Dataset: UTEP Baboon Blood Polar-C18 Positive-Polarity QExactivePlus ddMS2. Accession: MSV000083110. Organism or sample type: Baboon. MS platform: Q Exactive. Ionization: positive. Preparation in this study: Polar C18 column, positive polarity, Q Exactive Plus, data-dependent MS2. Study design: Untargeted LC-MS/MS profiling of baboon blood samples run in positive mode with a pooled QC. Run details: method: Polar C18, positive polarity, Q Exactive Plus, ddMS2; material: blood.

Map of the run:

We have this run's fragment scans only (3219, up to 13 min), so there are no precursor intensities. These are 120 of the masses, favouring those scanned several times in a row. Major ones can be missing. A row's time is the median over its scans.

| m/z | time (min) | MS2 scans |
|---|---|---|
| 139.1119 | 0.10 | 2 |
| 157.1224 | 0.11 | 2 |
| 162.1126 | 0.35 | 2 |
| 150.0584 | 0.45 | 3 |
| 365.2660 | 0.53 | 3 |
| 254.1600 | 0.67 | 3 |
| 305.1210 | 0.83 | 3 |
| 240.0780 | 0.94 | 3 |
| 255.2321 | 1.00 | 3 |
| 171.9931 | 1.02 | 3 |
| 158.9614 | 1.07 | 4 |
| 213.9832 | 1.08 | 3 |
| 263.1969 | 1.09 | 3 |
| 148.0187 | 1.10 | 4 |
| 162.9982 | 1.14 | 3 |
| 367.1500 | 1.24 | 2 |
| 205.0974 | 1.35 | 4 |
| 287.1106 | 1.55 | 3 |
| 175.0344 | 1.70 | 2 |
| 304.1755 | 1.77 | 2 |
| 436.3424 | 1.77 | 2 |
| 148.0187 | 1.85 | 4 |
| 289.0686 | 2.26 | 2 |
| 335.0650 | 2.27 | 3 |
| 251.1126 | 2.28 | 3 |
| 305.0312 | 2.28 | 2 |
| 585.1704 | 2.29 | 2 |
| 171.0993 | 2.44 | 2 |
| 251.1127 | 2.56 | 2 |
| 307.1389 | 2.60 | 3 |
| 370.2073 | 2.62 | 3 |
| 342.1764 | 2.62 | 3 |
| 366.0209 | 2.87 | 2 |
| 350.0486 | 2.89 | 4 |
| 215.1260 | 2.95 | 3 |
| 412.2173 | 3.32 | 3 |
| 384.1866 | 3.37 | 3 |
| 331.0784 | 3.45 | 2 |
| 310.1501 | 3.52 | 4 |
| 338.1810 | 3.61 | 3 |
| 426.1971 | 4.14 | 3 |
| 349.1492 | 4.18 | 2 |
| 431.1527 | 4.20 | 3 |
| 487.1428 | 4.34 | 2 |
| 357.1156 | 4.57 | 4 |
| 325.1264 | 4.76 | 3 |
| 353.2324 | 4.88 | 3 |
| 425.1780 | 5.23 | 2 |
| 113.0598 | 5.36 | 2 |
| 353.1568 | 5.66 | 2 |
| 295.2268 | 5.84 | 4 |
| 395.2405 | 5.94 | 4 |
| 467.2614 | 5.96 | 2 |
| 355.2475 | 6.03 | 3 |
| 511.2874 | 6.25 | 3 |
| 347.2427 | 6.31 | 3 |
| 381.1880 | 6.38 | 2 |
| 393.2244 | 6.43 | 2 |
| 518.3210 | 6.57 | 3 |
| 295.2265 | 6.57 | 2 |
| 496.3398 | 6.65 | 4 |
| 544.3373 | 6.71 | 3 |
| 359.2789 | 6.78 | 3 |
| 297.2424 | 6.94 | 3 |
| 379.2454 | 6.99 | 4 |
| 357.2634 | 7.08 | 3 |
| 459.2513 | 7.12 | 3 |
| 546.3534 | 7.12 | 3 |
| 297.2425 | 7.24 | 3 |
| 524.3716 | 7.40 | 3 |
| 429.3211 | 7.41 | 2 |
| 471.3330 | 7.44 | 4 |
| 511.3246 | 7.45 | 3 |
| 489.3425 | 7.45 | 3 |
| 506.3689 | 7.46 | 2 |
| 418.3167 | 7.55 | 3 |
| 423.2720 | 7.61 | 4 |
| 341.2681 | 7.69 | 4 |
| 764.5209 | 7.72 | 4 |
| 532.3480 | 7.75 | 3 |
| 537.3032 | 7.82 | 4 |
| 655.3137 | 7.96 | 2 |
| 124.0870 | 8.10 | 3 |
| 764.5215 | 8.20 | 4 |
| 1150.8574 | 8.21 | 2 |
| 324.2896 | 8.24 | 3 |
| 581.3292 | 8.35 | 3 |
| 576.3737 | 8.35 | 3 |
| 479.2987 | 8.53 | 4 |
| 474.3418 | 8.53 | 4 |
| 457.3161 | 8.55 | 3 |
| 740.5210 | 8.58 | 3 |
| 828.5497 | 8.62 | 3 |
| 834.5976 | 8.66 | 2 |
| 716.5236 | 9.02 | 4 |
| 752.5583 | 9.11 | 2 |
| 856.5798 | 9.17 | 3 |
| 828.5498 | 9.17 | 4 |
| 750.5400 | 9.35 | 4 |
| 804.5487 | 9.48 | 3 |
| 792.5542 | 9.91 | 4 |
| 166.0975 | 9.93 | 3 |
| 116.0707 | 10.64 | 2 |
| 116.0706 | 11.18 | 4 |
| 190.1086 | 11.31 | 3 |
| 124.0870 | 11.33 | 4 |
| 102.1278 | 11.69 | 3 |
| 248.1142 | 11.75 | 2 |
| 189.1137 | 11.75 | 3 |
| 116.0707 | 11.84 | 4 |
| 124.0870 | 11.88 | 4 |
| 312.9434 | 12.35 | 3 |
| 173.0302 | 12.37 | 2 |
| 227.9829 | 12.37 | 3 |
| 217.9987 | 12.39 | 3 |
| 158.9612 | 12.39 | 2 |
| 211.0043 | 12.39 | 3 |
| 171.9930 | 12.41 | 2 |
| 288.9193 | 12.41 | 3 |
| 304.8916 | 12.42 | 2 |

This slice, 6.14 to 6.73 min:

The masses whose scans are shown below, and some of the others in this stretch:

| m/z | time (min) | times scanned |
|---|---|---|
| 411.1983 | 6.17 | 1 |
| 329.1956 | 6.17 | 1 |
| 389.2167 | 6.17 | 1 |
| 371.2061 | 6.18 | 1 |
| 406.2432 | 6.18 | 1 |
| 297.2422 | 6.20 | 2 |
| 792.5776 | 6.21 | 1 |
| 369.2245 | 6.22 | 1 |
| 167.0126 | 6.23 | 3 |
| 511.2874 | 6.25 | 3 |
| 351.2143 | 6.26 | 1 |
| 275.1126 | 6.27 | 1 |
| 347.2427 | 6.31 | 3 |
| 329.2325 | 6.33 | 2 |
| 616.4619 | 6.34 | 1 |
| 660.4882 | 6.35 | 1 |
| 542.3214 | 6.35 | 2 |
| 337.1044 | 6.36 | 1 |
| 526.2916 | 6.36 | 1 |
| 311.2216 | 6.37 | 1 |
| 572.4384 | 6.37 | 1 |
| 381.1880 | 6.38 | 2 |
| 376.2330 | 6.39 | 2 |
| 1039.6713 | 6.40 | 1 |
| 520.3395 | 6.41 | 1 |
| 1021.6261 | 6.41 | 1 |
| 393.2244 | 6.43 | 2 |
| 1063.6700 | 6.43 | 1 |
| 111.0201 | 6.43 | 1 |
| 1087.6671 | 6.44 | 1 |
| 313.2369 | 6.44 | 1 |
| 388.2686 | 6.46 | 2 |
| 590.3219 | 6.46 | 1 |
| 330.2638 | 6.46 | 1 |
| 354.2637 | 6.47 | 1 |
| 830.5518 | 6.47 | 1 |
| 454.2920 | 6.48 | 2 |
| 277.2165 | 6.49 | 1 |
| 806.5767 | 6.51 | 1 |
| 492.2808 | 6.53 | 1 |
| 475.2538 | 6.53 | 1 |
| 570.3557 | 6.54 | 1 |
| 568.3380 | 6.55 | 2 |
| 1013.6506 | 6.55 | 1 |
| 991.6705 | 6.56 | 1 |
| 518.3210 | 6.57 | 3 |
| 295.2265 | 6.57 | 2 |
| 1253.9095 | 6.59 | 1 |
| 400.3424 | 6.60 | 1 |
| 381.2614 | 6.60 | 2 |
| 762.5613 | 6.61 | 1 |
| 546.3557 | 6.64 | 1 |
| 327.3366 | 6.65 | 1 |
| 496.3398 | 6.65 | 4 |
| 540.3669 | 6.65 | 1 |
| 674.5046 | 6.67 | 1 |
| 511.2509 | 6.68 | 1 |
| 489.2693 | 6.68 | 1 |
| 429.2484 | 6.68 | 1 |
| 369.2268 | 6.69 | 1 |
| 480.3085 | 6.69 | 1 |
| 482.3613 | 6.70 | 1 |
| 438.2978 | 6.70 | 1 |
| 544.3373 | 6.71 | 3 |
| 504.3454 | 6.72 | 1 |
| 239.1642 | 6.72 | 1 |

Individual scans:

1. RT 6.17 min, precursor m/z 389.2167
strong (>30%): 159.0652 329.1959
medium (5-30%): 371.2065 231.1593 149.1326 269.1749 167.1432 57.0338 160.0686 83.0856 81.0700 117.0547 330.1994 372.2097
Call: Composition C19H33O8+; not identified further. (p = 1.00).
Peaks:
371.2065 = C19H31O7+ loss of H2O
329.1959 = C17H29O6+ loss of C2H4O2
269.1749 = C15H25O4+
231.1593 = C12H23O4+
167.1432 = C11H19O+
159.0652 = C7H11O4+
149.1326 = C11H17+
117.0547 = C5H9O3+
83.0856 = C6H11+
81.0700 = C6H9+
57.0338 = C3H5O+

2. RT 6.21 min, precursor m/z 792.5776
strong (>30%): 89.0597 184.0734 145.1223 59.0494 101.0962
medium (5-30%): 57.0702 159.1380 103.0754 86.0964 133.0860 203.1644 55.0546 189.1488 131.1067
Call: By mass alone: 159.1380 C9H19O2+, 145.1223 C8H17O2+, 133.0860 C6H13O3+, 131.1067 C7H15O2+, 103.0754 C5H11O2+, 101.0962 C6H13O+, 89.0597 C4H9O2+, 86.0964 C5H12N+, 59.0494 C3H7O+, 57.0702 C4H9+, 55.0546 C4H7+. Often a marker: 133.0860 (polyethylene glycol unit), 89.0597 (polyethylene glycol unit); isomers are possible. Formula: undetermined. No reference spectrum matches.

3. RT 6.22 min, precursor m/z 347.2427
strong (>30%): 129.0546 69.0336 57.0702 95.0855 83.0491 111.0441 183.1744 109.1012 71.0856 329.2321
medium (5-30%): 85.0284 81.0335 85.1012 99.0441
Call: C18H35O6+; most likely C18H34O6 as [M+H]+. No structure assigned. (p = 0.82).
Structure candidates, most likely first:
Sorbitan monolaurate, CCCCCCCCCCCC(=O)OCC(O)C1OCC(O)C1O as [M+H]+ 0.43
CCCCCCCCCCCC(=O)OC(CO)C1OCC(O)C1O as [M+H]+ 0.09
CCCCCCCCCCCC(=O)OC(CO)C(O)C(O)C(O)CO as [M+H-H2O]+ 0.08
(3,4,5-trihydroxyoxan-2-yl)methyl dodecanoate, CCCCCCCCCCCC(=O)OCC1OCC(O)C(O)C1O as [M+H]+ 0.05
[(2R,3R,4R,5S)-2,3,4,5,6-pentahydroxyhexyl] dodecanoate, CCCCCCCCCCCC(=O)OCC(O)C(O)C(O)C(O)CO as [M+H-H2O]+ 0.05
not listed 0.30
Peaks:
329.2321 = C18H33O5+ loss of H2O
183.1744 = C12H23O+
129.0546 = C6H9O3+
111.0441 = C6H7O2+
109.1012 = C8H13+
99.0441 = C5H7O2+
95.0855 = C7H11+
85.1012 = C6H13+
85.0284 = C4H5O2+
83.0491 = C5H7O+
81.0335 = C5H5O+
71.0856 = C5H11+
69.0336 = C4H5O+
57.0702 = C4H9+

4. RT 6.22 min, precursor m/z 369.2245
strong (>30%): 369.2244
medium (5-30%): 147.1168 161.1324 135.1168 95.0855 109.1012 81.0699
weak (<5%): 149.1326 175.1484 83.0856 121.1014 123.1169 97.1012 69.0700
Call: Composition C18H34NaO6+; not identified further. Another ion of the same compound would help confirm this. (p = 0.94).
Peaks:
369.2244 = C18H34NaO6+ (precursor)
175.1484 = C13H19+
161.1324 = C12H17+
149.1326 = C11H17+
147.1168 = C11H15+
135.1168 = C10H15+
123.1169 = C9H15+
121.1014 = C9H13+
109.1012 = C8H13+
97.1012 = C7H13+
95.0855 = C7H11+
83.0856 = C6H11+
81.0699 = C6H9+
69.0700 = C5H9+

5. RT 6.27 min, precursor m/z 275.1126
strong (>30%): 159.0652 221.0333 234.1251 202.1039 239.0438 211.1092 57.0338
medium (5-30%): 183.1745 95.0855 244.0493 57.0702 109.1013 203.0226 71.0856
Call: Best ion formula, uncertain: C12H19O7+. A better scan would help confirm this. Some main peaks are unassigned, so the spectrum may be mixed.

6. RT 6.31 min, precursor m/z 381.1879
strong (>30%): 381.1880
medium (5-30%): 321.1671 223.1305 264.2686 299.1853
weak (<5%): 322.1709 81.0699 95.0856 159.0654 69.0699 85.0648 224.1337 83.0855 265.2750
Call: C18H30NaO7+; most likely C18H30O7 as [M+Na]+. No structure assigned. (p = 0.97). Class: Glycerolipids.
Peaks:
381.1880 = C18H30NaO7+ (precursor)
321.1671 = C16H26NaO5+ loss of C2H4O2
299.1853 = C16H27O5+ loss of C2H3NaO2
223.1305 = C11H20NaO3+
159.0654 = C7H11O4+
95.0856 = C7H11+
85.0648 = C5H9O+
83.0855 = C6H11+
81.0699 = C6H9+
69.0699 = C5H9+

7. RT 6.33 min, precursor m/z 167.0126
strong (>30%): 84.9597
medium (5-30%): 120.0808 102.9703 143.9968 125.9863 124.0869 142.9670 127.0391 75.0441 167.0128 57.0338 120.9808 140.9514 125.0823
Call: Likely inorganic or metal-containing ion. (p = 0.80)

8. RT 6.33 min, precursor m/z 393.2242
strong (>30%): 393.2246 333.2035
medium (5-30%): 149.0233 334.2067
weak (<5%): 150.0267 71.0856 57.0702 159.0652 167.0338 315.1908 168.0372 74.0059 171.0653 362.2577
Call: C20H34NaO6+; most likely C20H34O6 as [M+Na]+. No structure assigned. (p = 0.97).
Peaks:
393.2246 = C20H34NaO6+ (precursor)
333.2035 = C18H30NaO4+ loss of C2H4O2
159.0652 = C7H11O4+
149.0233 = C8H5O3+
71.0856 = C5H11+
57.0702 = C4H9+

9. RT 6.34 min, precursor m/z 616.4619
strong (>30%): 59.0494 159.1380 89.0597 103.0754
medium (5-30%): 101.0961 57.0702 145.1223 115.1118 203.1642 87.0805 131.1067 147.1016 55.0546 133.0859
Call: Tentatively CCCCCCCCCCOCCOCCOCCOCCOCCOCCOCCOCCOCCOCCO or a related isomer (C30H62O11, [M+NH4]+). (p = 0.51). Class: Organooxygen compounds.
Peaks:
203.1642 = C11H23O3+
159.1380 = C9H19O2+
147.1016 = C7H15O3+
145.1223 = C8H17O2+
133.0859 = C6H13O3+
131.1067 = C7H15O2+
115.1118 = C7H15O+
103.0754 = C5H11O2+
101.0961 = C6H13O+
89.0597 = C4H9O2+
87.0805 = C5H11O+
59.0494 = C3H7O+
57.0702 = C4H9+
55.0546 = C4H7+

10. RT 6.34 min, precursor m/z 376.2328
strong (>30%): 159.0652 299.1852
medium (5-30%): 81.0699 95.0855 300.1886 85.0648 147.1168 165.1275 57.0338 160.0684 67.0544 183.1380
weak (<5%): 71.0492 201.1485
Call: Comes out with scan 6, and the two masses fit one molecule, C18H30O7, as [M+Na]+ there and [M+NH4]+ here. The ion is then C18H34NO7+.
Peaks:
299.1852 = C16H27O5+ loss of C2H7NO2
183.1380 = C11H19O2+
165.1275 = C11H17O+
159.0652 = C7H11O4+
147.1168 = C11H15+
95.0855 = C7H11+
85.0648 = C5H9O+
81.0699 = C6H9+
71.0492 = C4H7O+
67.0544 = C5H7+
57.0338 = C3H5O+

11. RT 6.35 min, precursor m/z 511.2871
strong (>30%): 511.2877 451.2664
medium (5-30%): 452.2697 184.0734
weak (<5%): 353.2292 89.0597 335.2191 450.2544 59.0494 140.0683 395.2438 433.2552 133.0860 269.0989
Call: C25H44NaO9+; most likely C25H44O9 as [M+Na]+. No structure assigned. (p = 0.98).
Peaks:
511.2877 = C25H44NaO9+ (precursor)
451.2664 = C23H40NaO7+ loss of C2H4O2
433.2552 = C23H38NaO6+ loss of C2H6O3
395.2438 = C22H35O6+
353.2292 = C18H34NaO5+
335.2191 = C18H32NaO4+
269.0989 = C11H18NaO6+
133.0860 = C6H13O3+
89.0597 = C4H9O2+
59.0494 = C3H7O+

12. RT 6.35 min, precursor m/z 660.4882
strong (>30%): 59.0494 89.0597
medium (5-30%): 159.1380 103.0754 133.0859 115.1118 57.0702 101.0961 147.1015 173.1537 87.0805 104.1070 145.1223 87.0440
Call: C32H70NO12+; most likely C32H66O12 as [M+NH4]+. No structure assigned. (p = 0.96). Class: Organooxygen compounds.
Peaks:
173.1537 = C10H21O2+
159.1380 = C9H19O2+
147.1015 = C7H15O3+
145.1223 = C8H17O2+
133.0859 = C6H13O3+
115.1118 = C7H15O+
103.0754 = C5H11O2+
101.0961 = C6H13O+
89.0597 = C4H9O2+
87.0805 = C5H11O+
87.0440 = C4H7O2+
59.0494 = C3H7O+
57.0702 = C4H9+

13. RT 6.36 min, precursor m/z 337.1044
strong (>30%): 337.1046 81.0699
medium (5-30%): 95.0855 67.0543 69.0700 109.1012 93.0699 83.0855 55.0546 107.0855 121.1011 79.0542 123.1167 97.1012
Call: C18H18NaO5+; most likely C18H18O5 as [M+Na]+. No structure assigned. (p = 0.77).
Peaks:
337.1046 = C18H18NaO5+ (precursor)
121.1011 = C9H13+
109.1012 = C8H13+
107.0855 = C8H11+
97.1012 = C7H13+
95.0855 = C7H11+
93.0699 = C7H9+
83.0855 = C6H11+
81.0699 = C6H9+
79.0542 = C6H7+
69.0700 = C5H9+
67.0543 = C5H7+
55.0546 = C4H7+

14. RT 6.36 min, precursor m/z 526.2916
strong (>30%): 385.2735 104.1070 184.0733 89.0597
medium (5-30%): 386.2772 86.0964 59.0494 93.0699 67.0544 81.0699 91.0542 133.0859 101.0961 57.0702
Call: Composition C27H45NO7P+; not identified further. (p = 0.96). Class: Glycerophospholipids.
Peaks:
385.2735 = C25H37O3+
184.0733 = C5H15NO4P+
104.1070 = C5H14NO+
101.0961 = C6H13O+
93.0699 = C7H9+
91.0542 = C7H7+
86.0964 = C5H12N+
81.0699 = C6H9+
67.0544 = C5H7+
59.0494 = C3H7O+
57.0702 = C4H9+

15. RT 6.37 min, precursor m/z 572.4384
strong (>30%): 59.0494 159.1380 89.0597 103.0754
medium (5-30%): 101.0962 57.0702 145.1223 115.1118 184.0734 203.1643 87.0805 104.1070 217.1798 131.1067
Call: C28H62NO10+; most likely C28H58O10 as [M+NH4]+. No structure assigned. (p = 0.95). Class: Organooxygen compounds.
Peaks:
217.1798 = C12H25O3+
203.1643 = C11H23O3+
159.1380 = C9H19O2+
145.1223 = C8H17O2+
131.1067 = C7H15O2+
115.1118 = C7H15O+
103.0754 = C5H11O2+
101.0962 = C6H13O+
89.0597 = C4H9O2+
87.0805 = C5H11O+
59.0494 = C3H7O+
57.0702 = C4H9+

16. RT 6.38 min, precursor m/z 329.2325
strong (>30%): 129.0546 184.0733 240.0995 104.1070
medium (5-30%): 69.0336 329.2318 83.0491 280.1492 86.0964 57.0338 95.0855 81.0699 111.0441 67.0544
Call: Appears at about the same time as scan 3, and the two masses fit one molecule, C18H34O6, as [M+H]+ there and [M+H-H2O]+ here. Without that clue: By mass alone: 129.0546 C6H9O3+, 111.0441 C6H7O2+, 104.1070 C5H14NO+, 95.0855 C7H11+, 86.0964 C5H12N+, 83.0491 C5H7O+, 81.0699 C6H9+, 69.0336 C4H5O+, 67.0544 C5H7+, 57.0338 C3H5O+. Often a marker: 104.1070 (choline); isomers are possible. Formula: undetermined. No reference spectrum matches.

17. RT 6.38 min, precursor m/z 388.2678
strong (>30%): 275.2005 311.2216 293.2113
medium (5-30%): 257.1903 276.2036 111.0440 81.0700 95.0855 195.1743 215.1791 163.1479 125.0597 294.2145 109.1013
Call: Elutes with scan 8, and together they fit one molecule, C20H34O6, as [M+Na]+ there and [M+NH4]+ here. The ion is then C20H38NO6+.
Peaks:
311.2216 = C18H31O4+ loss of C2H7NO2
293.2113 = C18H29O3+
275.2005 = C18H27O2+
257.1903 = C18H25O+
195.1743 = C13H23O+
163.1479 = C12H19+
125.0597 = C7H9O2+
111.0440 = C6H7O2+
109.1013 = C8H13+
95.0855 = C7H11+
81.0700 = C6H9+

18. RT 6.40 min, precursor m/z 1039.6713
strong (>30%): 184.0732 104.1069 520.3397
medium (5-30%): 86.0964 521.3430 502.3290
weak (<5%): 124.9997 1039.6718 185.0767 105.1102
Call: Best ion formula, uncertain: C52H101N2O14P2+. (p = 0.84). Class: Glycerophospholipids.
Peaks:
1039.6718 = C52H101N2O14P2+ (precursor)
502.3290 = C26H49NO6P+
184.0732 = C5H15NO4P+
124.9997 = C2H6O4P+
104.1069 = C5H14NO+
86.0964 = C5H12N+

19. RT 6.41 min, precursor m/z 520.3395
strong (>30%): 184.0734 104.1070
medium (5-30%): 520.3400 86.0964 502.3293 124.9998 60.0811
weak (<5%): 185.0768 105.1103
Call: Lipid: LPC 18:2 (C26H50NO7P, [M+H]+).
Peaks:
520.3400 = C26H51NO7P+ (precursor)
502.3293 = C26H49NO6P+ loss of H2O
184.0734 = C5H15NO4P+
124.9998 = C2H6O4P+
104.1070 = C5H14NO+
86.0964 = C5H12N+
60.0811 = C3H10N+

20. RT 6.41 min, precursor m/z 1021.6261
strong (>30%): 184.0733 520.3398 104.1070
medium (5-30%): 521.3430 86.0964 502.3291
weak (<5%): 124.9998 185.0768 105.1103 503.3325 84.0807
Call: By mass alone: 104.1070 C5H14NO+, 86.0964 C5H12N+. Often a marker: 104.1070 (choline); isomers are possible. Formula: undetermined. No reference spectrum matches.

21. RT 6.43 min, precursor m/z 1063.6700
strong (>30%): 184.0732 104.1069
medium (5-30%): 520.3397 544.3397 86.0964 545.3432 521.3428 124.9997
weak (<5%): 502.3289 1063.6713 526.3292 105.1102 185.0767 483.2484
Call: By mass alone: 104.1069 C5H14NO+, 86.0964 C5H12N+. Often a marker: 104.1069 (choline); isomers are possible. Formula: undetermined. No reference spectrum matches.

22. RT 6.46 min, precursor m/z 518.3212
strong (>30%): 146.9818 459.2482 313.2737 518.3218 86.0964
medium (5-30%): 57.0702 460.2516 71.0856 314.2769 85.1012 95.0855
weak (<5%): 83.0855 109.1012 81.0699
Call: Composition C24H50NNaO7P+; not identified further. (p = 1.00). Class: Glycerophospholipids.
Peaks:
518.3218 = C24H50NNaO7P+ (precursor)
459.2482 = C21H41NaO7P+ loss of C3H9N
313.2737 = C19H37O3+
146.9818 = C2H5NaO4P+
95.0855 = C7H11+
86.0964 = C5H12N+
85.1012 = C6H13+
71.0856 = C5H11+
57.0702 = C4H9+

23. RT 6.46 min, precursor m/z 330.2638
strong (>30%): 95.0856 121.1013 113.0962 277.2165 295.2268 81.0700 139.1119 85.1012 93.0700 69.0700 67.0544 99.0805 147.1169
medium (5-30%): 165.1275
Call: Tentatively CCCCCC1OC1CC1OC1CCCCCCCC(=O)O or a related isomer (C18H32O4, [M+NH4]+). (p = 0.52).
Structure candidates for C18H32O4 [M+NH4]+, most likely first:
CCCCCC1OC1CC1OC1CCCCCCCC(=O)O 0.41
not listed 0.59
Peaks:
295.2268 = C18H31O3+ loss of H2O + NH3
277.2165 = C18H29O2+ loss of 2 H2O + NH3
165.1275 = C11H17O+
147.1169 = C11H15+
139.1119 = C9H15O+
121.1013 = C9H13+
113.0962 = C7H13O+
99.0805 = C6H11O+
95.0856 = C7H11+
93.0700 = C7H9+
85.1012 = C6H13+
81.0700 = C6H9+
69.0700 = C5H9+
67.0544 = C5H7+

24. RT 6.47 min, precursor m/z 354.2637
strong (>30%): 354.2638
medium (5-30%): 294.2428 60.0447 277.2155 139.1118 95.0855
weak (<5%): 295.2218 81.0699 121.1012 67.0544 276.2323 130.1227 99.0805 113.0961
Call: Composition C20H36NO4+; not identified further. (p = 0.99).
Peaks:
354.2638 = C20H36NO4+ (precursor)
294.2428 = C18H32NO2+ loss of C2H4O2
277.2155 = C18H29O2+ loss of C2H7NO2
276.2323 = C18H30NO+ loss of C2H6O3
139.1118 = C9H15O+
130.1227 = C7H16NO+
121.1012 = C9H13+
113.0961 = C7H13O+
99.0805 = C6H11O+
95.0855 = C7H11+
81.0699 = C6H9+
67.0544 = C5H7+
60.0447 = C2H6NO+

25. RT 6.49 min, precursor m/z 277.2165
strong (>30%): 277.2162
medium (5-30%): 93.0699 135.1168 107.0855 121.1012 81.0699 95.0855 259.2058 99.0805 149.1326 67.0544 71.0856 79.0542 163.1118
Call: Appears at about the same time as scan 23, and the two masses fit one molecule, C18H32O4, as [M+NH4]+ there and [M+H-2H2O]+ here. The ion is then C18H29O2+.
Peaks:
277.2162 = C18H29O2+ (precursor)
259.2058 = C18H27O+ loss of H2O
163.1118 = C11H15O+
149.1326 = C11H17+
135.1168 = C10H15+
121.1012 = C9H13+
107.0855 = C8H11+
99.0805 = C6H11O+
95.0855 = C7H11+
93.0699 = C7H9+
81.0699 = C6H9+
79.0542 = C6H7+
71.0856 = C5H11+
67.0544 = C5H7+

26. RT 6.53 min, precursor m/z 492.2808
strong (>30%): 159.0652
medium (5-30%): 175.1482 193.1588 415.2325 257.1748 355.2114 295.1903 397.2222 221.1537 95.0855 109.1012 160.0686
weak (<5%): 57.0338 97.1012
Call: C23H42NO10+; most likely C23H38O10 as [M+NH4]+. No structure assigned. (p = 0.99).
Peaks:
415.2325 = C21H35O8+ loss of C2H7NO2
397.2222 = C21H33O7+
355.2114 = C19H31O6+
295.1903 = C17H27O4+
257.1748 = C14H25O4+
221.1537 = C14H21O2+
193.1588 = C13H21O+
175.1482 = C13H19+
159.0652 = C7H11O4+
109.1012 = C8H13+
97.1012 = C7H13+
95.0855 = C7H11+
57.0338 = C3H5O+

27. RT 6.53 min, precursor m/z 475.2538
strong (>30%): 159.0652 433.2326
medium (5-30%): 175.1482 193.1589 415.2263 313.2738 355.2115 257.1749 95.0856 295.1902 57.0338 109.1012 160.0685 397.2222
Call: Comes out with scan 26, and the two masses fit one molecule, C23H38O10, as [M+NH4]+ there and [M+H]+ here. The ion is then C23H39O10+.
Peaks:
397.2222 = C21H33O7+ loss of C2H6O3
355.2115 = C19H31O6+
313.2738 = C19H37O3+
295.1902 = C17H27O4+
257.1749 = C14H25O4+
193.1589 = C13H21O+
175.1482 = C13H19+
159.0652 = C7H11O4+
109.1012 = C8H13+
95.0856 = C7H11+
57.0338 = C3H5O+

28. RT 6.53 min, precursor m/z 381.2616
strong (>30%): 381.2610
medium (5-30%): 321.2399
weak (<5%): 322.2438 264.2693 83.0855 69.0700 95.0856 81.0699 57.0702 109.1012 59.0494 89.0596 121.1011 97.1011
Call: C20H38NaO5+; most likely C20H38O5 as [M+Na]+. No structure assigned. (p = 0.99). Class: Fatty Acyls.
Peaks:
381.2610 = C20H38NaO5+ (precursor)
321.2399 = C18H34NaO3+ loss of C2H4O2
121.1011 = C9H13+
109.1012 = C8H13+
97.1011 = C7H13+
95.0856 = C7H11+
83.0855 = C6H11+
81.0699 = C6H9+
69.0700 = C5H9+
59.0494 = C3H7O+
57.0702 = C4H9+

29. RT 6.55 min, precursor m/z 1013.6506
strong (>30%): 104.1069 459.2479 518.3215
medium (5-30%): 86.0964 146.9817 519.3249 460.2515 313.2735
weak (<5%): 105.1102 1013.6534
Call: Composition C48H100N2NaO14P2+; not identified further. (p = 0.99). Class: Glycerophospholipids.
Peaks:
1013.6534 = C48H100N2NaO14P2+ (precursor)
518.3215 = C24H50NNaO7P+
146.9817 = C2H5NaO4P+
104.1069 = C5H14NO+
86.0964 = C5H12N+

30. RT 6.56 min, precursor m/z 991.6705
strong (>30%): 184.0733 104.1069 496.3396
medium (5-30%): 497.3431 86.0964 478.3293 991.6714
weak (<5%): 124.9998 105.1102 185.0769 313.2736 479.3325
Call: Composition C48H101N2O14P2+; not identified further. (p = 0.98). Class: Glycerophospholipids.
Peaks:
991.6714 = C48H101N2O14P2+ (precursor)
496.3396 = C24H51NO7P+
478.3293 = C24H49NO6P+
184.0733 = C5H15NO4P+
104.1069 = C5H14NO+
86.0964 = C5H12N+

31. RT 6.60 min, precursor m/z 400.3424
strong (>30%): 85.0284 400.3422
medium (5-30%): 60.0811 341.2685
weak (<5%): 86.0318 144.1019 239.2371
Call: Composition C23H46NO4+; not identified further. (p = 1.00). Class: Fatty Acyls.
Peaks:
400.3422 = C23H46NO4+ (precursor)
341.2685 = C20H37O4+ loss of C3H9N
85.0284 = C4H5O2+
60.0811 = C3H10N+

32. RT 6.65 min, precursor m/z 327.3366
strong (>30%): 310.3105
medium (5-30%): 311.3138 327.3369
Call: C20H43N2O+; most likely C20H42N2O as [M+H]+. No structure assigned. (p = 0.99).
Structure candidates for C20H42N2O [M+H]+, most likely first:
N-(2-aminoethyl)octadecanamide, CCCCCCCCCCCCCCCCCC(=O)NCCN 0.48
not listed 0.52
Peaks:
327.3369 = C20H43N2O+ (precursor)
310.3105 = C20H40NO+ loss of NH3

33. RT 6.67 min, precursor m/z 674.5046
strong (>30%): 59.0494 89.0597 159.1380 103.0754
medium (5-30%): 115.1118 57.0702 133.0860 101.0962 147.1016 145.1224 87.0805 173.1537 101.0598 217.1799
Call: C33H72NO12+; most likely C33H68O12 as [M+NH4]+. No structure assigned. (p = 0.92). Class: Organooxygen compounds.
Peaks:
217.1799 = C12H25O3+
173.1537 = C10H21O2+
159.1380 = C9H19O2+
147.1016 = C7H15O3+
145.1224 = C8H17O2+
133.0860 = C6H13O3+
115.1118 = C7H15O+
103.0754 = C5H11O2+
101.0962 = C6H13O+
101.0598 = C5H9O2+
89.0597 = C4H9O2+
87.0805 = C5H11O+
59.0494 = C3H7O+
57.0702 = C4H9+

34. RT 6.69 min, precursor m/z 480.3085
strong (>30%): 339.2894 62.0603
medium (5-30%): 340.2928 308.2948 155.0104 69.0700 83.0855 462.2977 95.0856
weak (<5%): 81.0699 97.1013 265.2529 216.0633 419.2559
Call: lysophosphatidylethanolamine; LPE 18:1; C23H46NO7P; [M+H]+. Double-bond position and branching are not determined.
Peaks:
462.2977 = C23H45NO6P+ loss of H2O
339.2894 = C21H39O3+
308.2948 = C20H38NO+
265.2529 = C18H33O+
155.0104 = C3H8O5P+
97.1013 = C7H13+
95.0856 = C7H11+
83.0855 = C6H11+
81.0699 = C6H9+
69.0700 = C5H9+
62.0603 = C2H8NO+

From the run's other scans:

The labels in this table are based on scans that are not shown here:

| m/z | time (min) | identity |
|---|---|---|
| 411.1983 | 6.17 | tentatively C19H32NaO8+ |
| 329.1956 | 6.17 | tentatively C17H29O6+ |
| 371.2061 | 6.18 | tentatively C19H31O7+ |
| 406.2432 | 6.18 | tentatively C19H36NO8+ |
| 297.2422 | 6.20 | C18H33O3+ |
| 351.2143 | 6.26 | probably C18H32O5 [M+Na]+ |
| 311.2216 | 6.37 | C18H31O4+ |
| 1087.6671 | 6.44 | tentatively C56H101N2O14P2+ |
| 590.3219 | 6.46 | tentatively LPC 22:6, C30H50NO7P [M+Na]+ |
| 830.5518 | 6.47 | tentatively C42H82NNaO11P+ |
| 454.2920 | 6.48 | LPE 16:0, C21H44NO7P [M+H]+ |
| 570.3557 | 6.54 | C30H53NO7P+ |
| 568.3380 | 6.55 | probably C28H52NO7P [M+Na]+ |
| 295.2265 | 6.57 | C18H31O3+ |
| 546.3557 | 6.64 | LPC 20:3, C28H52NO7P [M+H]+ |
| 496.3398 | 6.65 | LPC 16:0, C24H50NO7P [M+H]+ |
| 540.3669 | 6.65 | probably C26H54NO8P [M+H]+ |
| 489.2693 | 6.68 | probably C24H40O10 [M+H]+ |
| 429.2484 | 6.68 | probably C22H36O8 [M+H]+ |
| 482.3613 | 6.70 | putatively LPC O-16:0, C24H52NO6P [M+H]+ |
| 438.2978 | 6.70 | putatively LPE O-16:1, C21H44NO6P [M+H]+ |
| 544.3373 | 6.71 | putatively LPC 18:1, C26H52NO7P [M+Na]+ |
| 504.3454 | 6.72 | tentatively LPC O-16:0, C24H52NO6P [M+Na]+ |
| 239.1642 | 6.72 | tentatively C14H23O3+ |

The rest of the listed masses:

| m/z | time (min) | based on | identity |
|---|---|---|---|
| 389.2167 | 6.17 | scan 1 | C19H33O8+ |
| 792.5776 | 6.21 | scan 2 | no label |
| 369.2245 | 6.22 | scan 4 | probably C18H34NaO6+ |
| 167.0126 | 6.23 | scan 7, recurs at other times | probably an inorganic or metal-containing ion (perhaps background, or a peak's tail) |
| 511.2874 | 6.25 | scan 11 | probably C25H44O9 [M+Na]+ |
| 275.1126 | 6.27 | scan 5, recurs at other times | tentatively C12H19O7+ (the spectrum may be mixed) (perhaps background, or a peak's tail) |
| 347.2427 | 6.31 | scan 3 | probably C18H34O6 [M+H]+ |
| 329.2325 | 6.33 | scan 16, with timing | probably [M+H-H2O]+ of the molecule that gives 347.2427 (C18H34O6) |
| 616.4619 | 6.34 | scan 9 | tentatively CCCCCCCCCCOCCOCCOCCOCCOCCOCCOCCOCCOCCOCCO or an isomer, C30H62O11 [M+NH4]+, usually a lab contaminant |
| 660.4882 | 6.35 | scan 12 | probably C32H66O12 [M+NH4]+ |
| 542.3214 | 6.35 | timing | probably [M+Na]+ of the molecule that gives 520.3395 (LPC 18:2) |
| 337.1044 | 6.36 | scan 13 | probably C18H18O5 [M+Na]+ |
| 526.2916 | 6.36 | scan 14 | C27H45NO7P+ |
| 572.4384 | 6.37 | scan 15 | probably C28H58O10 [M+NH4]+ |
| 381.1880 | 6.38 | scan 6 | probably C18H30O7 [M+Na]+ |
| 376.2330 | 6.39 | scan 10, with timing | probably [M+NH4]+ of the molecule that gives 381.1880 (C18H30O7) |
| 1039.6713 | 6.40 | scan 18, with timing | probably [2M+H]+ of the molecule that gives 520.3395 (LPC 18:2) |
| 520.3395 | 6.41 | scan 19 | LPC 18:2, C26H50NO7P [M+H]+ |
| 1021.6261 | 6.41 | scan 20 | no label |
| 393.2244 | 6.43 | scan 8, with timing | probably [M+Na]+ of the molecule that gives 388.2686 (C20H34O6) |
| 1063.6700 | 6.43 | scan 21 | no label |
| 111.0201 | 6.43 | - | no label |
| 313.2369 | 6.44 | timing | probably [M+H]+ of the molecule that gives 330.2638 (tentatively CCCCCC1OC1CC1OC1CCCCCCCC(=O)O or an isomer) |
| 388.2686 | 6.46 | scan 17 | probably C20H34O6 [M+NH4]+ |
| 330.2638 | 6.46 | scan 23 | tentatively CCCCCC1OC1CC1OC1CCCCCCCC(=O)O or an isomer, C18H32O4 [M+NH4]+ |
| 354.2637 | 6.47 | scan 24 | C20H36NO4+ |
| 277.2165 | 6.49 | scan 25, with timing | probably [M+H-2H2O]+ of the molecule that gives 330.2638 (tentatively CCCCCC1OC1CC1OC1CCCCCCCC(=O)O or an isomer) |
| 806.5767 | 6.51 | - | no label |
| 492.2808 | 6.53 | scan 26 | probably C23H38O10 [M+NH4]+ |
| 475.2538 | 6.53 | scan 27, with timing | probably [M+H]+ of the molecule that gives 492.2808 (C23H38O10) |
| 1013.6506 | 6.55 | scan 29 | C48H100N2NaO14P2+ |
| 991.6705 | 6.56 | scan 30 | C48H101N2O14P2+ |
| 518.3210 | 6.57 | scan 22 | C24H50NNaO7P+ |
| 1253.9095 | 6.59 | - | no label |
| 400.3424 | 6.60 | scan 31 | C23H46NO4+ |
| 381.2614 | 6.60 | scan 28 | probably C20H38O5 [M+Na]+ |
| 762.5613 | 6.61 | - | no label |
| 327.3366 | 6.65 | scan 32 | probably C20H42N2O [M+H]+ |
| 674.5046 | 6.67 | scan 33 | probably C33H68O12 [M+NH4]+ |
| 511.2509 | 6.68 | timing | probably [M+Na]+ of the molecule that gives 489.2693 (C24H40O10) |
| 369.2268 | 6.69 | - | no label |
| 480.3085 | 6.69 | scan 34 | LPE 18:1, C23H46NO7P [M+H]+ |

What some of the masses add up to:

- At 6.31 min, 2 masses probably come from one molecule, C18H34O6: 347.2427 [M+H]+ and 329.2325 [M+H-H2O]+.
- At 6.38 min, 2 masses probably come from one molecule, C18H30O7: 381.1880 [M+Na]+ and 376.2330 [M+NH4]+.
- At 6.41 min, 3 masses probably come from one molecule, LPC 18:2 (C26H50NO7P): 520.3395 [M+H]+, 542.3214 [M+Na]+ and 1039.6713 [2M+H]+.
- At 6.46 min, 2 masses probably come from one molecule, C20H34O6: 388.2686 [M+NH4]+ and 393.2244 [M+Na]+.
- At 6.46 min, 3 masses probably come from one molecule, tentatively CCCCCC1OC1CC1OC1CCCCCCCC(=O)O or an isomer (C18H32O4): 330.2638 [M+NH4]+, 313.2369 [M+H]+ and 277.2165 [M+H-2H2O]+.
- At 6.53 min, 2 masses probably come from one molecule, C23H38O10: 492.2808 [M+NH4]+ and 475.2538 [M+H]+.
- At 6.68 min, 2 masses probably come from one molecule, C24H40O10: 489.2693 [M+H]+ and 511.2509 [M+Na]+.